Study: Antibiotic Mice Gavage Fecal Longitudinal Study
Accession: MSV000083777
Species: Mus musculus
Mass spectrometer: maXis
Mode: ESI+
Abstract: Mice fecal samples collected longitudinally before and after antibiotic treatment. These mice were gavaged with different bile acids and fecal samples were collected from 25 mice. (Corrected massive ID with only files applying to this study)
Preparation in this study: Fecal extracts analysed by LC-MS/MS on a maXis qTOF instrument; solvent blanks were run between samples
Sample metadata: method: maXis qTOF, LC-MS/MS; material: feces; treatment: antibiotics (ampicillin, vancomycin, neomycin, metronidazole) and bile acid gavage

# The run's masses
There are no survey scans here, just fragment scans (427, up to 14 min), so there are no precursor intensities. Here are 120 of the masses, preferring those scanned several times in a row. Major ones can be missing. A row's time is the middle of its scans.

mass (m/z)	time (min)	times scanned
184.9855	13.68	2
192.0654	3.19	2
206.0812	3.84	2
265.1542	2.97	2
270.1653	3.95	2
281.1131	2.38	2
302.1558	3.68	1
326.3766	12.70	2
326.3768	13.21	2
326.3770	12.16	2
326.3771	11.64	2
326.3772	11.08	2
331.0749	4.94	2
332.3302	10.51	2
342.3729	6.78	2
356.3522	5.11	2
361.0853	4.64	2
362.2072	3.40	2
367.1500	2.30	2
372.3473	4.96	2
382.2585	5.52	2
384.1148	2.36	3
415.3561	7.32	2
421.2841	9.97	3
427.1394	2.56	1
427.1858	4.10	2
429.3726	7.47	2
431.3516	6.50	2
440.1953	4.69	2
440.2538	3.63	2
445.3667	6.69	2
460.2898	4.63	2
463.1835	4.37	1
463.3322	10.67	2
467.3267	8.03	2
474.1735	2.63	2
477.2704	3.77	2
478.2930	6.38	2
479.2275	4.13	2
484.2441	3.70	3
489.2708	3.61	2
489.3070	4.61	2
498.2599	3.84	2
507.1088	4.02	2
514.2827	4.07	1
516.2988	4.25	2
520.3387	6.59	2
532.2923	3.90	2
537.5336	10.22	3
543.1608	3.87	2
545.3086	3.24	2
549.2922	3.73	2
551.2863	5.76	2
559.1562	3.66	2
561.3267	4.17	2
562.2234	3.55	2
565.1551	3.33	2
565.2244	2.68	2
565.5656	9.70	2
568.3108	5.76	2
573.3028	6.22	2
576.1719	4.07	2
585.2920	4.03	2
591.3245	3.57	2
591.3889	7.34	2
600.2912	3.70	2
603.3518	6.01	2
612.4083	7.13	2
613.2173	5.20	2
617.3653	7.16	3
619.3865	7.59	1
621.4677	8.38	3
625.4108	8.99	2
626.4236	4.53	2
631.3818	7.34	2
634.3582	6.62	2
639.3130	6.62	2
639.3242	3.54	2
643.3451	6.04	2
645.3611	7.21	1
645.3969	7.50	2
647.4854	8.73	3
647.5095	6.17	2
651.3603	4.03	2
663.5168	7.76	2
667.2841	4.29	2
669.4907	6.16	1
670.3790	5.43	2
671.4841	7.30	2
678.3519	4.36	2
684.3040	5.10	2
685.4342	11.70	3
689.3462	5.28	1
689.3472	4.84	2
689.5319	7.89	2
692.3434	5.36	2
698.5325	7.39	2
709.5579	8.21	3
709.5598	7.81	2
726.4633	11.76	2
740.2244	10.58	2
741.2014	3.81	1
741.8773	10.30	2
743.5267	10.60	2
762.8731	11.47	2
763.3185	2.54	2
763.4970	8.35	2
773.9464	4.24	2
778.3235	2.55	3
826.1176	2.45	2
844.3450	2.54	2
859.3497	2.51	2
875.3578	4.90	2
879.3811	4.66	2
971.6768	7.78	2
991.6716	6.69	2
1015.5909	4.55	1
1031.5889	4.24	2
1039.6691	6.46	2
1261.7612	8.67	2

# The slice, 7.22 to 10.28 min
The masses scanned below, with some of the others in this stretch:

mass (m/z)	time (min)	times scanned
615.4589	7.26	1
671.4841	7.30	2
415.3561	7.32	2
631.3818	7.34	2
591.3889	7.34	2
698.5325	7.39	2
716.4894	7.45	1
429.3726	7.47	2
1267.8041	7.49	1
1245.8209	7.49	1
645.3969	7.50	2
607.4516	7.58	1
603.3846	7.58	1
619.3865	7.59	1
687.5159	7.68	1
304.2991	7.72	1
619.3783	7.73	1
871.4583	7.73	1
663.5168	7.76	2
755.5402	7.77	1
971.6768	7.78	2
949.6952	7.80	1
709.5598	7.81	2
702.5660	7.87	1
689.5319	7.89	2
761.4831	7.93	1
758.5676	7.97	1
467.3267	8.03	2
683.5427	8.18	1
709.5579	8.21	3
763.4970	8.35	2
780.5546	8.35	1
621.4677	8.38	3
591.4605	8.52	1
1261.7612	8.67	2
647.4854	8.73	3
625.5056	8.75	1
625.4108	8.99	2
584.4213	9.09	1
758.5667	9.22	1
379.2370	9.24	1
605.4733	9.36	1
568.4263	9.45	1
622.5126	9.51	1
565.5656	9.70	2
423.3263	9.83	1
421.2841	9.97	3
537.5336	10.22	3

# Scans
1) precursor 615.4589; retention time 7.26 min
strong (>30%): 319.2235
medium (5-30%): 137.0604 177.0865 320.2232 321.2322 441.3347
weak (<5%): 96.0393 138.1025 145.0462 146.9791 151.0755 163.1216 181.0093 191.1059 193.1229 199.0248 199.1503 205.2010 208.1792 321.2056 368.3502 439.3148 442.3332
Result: Ion formula C36H64NaO6+; adduct and structure open. (p = 0.91)

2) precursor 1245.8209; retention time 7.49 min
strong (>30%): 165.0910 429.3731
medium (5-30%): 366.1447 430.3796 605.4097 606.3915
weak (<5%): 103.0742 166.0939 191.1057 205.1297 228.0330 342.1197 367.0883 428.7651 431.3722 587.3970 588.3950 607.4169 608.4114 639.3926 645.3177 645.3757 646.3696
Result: Best ion formula, uncertain: C70H117O18+. (p = 0.77)

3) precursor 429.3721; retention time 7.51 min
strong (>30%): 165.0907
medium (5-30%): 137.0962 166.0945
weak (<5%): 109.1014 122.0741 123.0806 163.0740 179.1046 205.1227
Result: Likely formula C29H48O2 ([M+H]+, ion C29H49O2+). (p = 0.85). Likely class: Prenol lipids.
Structure candidates for C29H48O2 [M+H]+, most likely first: 0.19 Cc1c(C)c2c(c(C)c1O)CCC(C)(C=CCC(C)CCCC(C)CCCC(C)C)O2; 0.05 Cc1c(C)c2c(c(C)c1O)CCC(C)(CCCC(C)CCCC(C)CCC1CC1C)O2; 0.04 C=C(C)C(CCC(C)CCCC(C)C)CCC1(C)CCc2c(C)c(O)c(C)c(C)c2O1; 0.03 CCCCCCCCCCCCCC=CCC1(C)CCc2c(C)c(O)c(C)c(C)c2O1; 0.69 none of these

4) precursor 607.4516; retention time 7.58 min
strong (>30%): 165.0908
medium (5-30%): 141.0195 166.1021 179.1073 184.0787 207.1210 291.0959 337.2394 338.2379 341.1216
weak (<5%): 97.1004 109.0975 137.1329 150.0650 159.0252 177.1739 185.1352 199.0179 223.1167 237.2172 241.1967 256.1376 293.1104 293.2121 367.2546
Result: Best ion formula, uncertain: C34H64NaO7+. This scan alone may not settle the call. (p = 0.78)

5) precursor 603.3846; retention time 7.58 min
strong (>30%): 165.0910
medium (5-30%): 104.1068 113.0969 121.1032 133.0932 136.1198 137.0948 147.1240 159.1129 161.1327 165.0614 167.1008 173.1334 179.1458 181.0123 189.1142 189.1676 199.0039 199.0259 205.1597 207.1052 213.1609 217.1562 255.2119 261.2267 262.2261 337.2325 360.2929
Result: Best ion formula, uncertain: C35H55O8+. This scan alone may not settle the call. (p = 0.73)

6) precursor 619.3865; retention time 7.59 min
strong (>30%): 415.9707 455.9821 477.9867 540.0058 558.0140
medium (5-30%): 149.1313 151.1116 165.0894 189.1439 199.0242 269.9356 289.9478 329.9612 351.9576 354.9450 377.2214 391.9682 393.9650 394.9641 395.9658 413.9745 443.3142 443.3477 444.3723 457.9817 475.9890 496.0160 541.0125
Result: Best ion formula, uncertain: C35H55O9+. This scan alone may not settle the call. Much of the strong signal is not assigned to this ion.

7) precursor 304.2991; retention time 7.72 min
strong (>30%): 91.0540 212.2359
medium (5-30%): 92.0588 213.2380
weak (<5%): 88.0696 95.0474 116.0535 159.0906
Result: [M]+ of C21H38N: Benzododecinium, CCCCCCCCCCCC[N+](C)(C)Cc1ccccc1, or an isomer much like it. (p = 0.90) Likely class: Benzene and substituted derivatives. This scan alone may not settle the call.

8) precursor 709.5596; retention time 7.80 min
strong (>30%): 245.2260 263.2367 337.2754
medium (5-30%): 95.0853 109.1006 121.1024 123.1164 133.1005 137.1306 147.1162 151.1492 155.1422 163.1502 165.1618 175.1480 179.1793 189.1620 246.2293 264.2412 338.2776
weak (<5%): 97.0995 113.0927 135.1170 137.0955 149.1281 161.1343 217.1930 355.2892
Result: Ion formula C42H77O8+; adduct and structure open. (p = 1.00)

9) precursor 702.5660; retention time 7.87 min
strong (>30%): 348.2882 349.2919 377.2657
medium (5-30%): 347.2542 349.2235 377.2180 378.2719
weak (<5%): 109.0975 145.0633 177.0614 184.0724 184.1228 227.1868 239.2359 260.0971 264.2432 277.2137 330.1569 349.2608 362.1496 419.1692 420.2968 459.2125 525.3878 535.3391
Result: Best ion formula, uncertain: C43H76NO6+. This scan alone may not settle the call. (p = 0.77)

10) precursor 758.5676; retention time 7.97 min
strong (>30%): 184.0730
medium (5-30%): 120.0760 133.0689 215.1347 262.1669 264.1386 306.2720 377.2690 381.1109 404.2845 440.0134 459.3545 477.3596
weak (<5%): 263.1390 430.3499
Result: phosphatidylcholine; PC 34:2; C42H80NO8P; [M+H]+.

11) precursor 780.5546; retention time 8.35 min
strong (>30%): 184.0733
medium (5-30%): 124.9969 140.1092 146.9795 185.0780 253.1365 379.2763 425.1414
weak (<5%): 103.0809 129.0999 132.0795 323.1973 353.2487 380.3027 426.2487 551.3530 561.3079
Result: [M+H]+ of PC 36:5, C44H78NO8P. (p = 1.00)

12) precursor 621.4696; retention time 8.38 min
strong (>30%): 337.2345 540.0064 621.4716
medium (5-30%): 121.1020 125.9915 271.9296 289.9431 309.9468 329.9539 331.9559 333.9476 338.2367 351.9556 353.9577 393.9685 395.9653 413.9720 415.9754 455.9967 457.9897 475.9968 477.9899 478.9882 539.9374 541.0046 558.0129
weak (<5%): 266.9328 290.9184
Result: Best ion formula, uncertain: C35H66NaO7+. This scan alone may not settle the call. Much of the strong signal is not assigned to this ion.

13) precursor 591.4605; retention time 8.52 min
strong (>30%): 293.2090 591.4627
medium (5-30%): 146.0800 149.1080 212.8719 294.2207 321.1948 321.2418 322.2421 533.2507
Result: Best ion formula, uncertain: C34H64NaO6+. This scan alone may not settle the call. (p = 0.72)

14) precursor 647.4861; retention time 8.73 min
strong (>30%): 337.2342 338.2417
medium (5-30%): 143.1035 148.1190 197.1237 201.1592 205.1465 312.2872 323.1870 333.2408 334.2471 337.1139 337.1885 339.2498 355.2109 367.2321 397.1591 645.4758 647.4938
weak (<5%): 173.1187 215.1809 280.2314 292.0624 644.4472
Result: Best ion formula, uncertain: C37H68NaO7+. This ion alone may not settle the call. (p = 0.72)

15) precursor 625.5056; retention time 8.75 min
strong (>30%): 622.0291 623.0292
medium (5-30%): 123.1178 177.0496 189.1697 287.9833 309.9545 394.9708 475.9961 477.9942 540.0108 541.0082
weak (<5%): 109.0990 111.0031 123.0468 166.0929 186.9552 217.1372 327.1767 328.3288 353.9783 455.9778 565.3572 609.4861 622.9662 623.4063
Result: Best ion formula, uncertain: C37H69O7+. This ion alone may not settle the call. Much of the strong signal is not assigned to this ion.

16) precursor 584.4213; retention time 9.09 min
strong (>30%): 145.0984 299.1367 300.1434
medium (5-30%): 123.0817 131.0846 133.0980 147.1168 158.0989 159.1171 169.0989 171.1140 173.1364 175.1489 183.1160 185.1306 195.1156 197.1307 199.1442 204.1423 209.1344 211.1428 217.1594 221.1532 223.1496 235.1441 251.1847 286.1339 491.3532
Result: By mass alone: 159.1171 C12H15+, 147.1168 C11H15+.

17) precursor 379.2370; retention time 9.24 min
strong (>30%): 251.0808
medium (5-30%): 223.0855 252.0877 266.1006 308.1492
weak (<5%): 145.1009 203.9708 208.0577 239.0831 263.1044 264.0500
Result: Tentatively 1,4-bis(pentylamino)anthracene-9,10-dione, CCCCCNc1ccc(NCCCCC)c2c1C(=O)c1ccccc1C2=O or a related isomer (C24H30N2O2, [M+H]+). (p = 0.51). Likely class: Anthracenes. This scan alone may not settle the call.
Structure candidates for C24H30N2O2 [M+H]+, most likely first: 0.36 1,4-bis(pentylamino)anthracene-9,10-dione, CCCCCNc1ccc(NCCCCC)c2c1C(=O)c1ccccc1C2=O; 0.04 1,5-bis(pentylamino)anthracene-9,10-dione, CCCCCNc1cccc2c1C(=O)c1cccc(NCCCCC)c1C2=O; 0.60 none of these

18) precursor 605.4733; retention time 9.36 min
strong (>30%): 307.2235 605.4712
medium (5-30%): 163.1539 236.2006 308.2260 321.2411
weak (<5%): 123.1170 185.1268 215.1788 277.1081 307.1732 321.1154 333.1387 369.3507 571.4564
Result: Best ion formula, uncertain: C35H66NaO6+. This scan alone may not settle the call. (p = 0.69)

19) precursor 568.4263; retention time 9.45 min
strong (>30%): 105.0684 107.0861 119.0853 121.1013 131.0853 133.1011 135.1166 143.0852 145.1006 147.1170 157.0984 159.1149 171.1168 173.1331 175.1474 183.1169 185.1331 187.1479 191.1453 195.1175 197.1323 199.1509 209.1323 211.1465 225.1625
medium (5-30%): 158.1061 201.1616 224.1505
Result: By mass alone: 173.1331 C13H17+, 171.1168 C13H15+, 145.1006 C11H13+, 133.1011 C10H13+, 119.0853 C9H11+.

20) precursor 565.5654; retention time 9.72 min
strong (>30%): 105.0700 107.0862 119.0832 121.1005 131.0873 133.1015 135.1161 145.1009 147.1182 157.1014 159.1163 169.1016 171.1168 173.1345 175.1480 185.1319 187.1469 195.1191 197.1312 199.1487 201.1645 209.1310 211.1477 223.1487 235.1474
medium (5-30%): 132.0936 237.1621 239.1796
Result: Ion formula C36H73N2O2+; adduct and structure open. This scan alone may not settle the call.

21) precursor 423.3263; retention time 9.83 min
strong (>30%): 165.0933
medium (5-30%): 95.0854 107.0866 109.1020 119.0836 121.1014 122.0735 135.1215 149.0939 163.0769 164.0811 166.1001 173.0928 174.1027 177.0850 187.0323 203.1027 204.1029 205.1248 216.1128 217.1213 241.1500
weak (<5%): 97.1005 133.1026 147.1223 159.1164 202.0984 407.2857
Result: Ion formula C29H43O2+; adduct and structure open. This scan alone may not settle the call. Much of the strong signal is not assigned to this ion.

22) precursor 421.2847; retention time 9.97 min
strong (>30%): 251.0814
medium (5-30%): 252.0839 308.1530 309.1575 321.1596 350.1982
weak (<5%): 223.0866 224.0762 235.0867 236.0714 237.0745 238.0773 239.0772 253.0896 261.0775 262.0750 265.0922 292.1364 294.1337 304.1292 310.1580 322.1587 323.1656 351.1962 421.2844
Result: Likely formula C27H36N2O2 ([M+H]+, ion C27H37N2O2+). This scan alone may not settle the call. (p = 0.72).
Structure candidates for C27H36N2O2 [M+H]+, most likely first: 0.09 1-(2-ethylhexylamino)-4-(pentylamino)anthracene-9,10-dione, CCCCCNc1ccc(NCC(CC)CCCC)c2c1C(=O)c1ccccc1C2=O; 0.07 CCCCCCCCNc1ccc(NCCCCC)c2c1C(=O)c1ccccc1C2=O (in silico); 0.84 none of these

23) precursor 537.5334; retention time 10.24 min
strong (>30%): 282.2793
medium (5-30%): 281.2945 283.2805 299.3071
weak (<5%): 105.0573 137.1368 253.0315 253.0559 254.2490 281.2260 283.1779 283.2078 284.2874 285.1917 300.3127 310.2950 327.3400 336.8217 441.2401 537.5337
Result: Tentatively N-[2-(hexadecanoylamino)ethyl]hexadecanamide, CCCCCCCCCCCCCCCC(=O)NCCNC(=O)CCCCCCCCCCCCCCC or a related isomer (C34H68N2O2, [M+H]+). (p = 0.67) Likely class: Fatty Acyls.

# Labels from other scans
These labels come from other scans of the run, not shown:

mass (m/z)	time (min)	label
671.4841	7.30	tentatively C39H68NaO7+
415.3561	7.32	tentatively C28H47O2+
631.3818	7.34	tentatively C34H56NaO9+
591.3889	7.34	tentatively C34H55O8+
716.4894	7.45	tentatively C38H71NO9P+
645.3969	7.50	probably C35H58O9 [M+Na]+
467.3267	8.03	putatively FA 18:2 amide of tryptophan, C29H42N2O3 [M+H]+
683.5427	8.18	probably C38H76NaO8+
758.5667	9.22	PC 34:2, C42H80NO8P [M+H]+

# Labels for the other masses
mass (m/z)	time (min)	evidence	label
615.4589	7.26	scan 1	C36H64NaO6+
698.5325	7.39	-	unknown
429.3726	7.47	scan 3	probably C29H48O2 [M+H]+
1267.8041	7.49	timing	probably [2M+Na]+ of the molecule that gives 645.3969 (C35H58O9)
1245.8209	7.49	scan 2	tentatively C70H117O18+
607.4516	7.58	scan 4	tentatively C34H64NaO7+
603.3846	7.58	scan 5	tentatively C35H55O8+
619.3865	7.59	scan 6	tentatively C35H55O9+ (the spectrum may be mixed)
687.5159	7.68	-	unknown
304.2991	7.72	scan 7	likely Benzododecinium or an isomer, C21H38N [M]+, usually a lab contaminant
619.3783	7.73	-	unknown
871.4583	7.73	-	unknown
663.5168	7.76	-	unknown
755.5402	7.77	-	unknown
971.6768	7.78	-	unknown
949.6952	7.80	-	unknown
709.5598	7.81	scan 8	C42H77O8+
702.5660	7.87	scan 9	tentatively C43H76NO6+
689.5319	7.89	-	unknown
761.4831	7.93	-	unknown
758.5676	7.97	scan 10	PC 34:2, C42H80NO8P [M+H]+
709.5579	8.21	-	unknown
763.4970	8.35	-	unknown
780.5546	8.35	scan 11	PC 36:5, C44H78NO8P [M+H]+
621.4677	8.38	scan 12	tentatively C35H66NaO7+ (the spectrum may be mixed)
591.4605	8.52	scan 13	tentatively C34H64NaO6+
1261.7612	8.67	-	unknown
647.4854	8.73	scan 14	tentatively C37H68NaO7+
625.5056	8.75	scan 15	tentatively C37H69O7+ (the spectrum may be mixed)
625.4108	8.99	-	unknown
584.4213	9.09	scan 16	unknown
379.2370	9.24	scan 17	tentatively 1,4-bis(pentylamino)anthracene-9,10-dione or an isomer, C24H30N2O2 [M+H]+, usually a lab contaminant
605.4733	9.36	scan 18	tentatively C35H66NaO6+
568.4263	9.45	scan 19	unknown
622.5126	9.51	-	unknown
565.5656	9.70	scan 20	probably C36H73N2O2+
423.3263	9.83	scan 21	probably C29H43O2+ (the spectrum may be mixed)
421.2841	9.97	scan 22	probably C27H36N2O2 [M+H]+
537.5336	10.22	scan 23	tentatively N-[2-(hexadecanoylamino)ethyl]hexadecanamide or an isomer, C34H68N2O2 [M+H]+, usually a lab contaminant

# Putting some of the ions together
- At 7.50 min, 2 masses probably come from one molecule, C35H58O9: 645.3969 [M+Na]+ and 1267.8041 [2M+Na]+.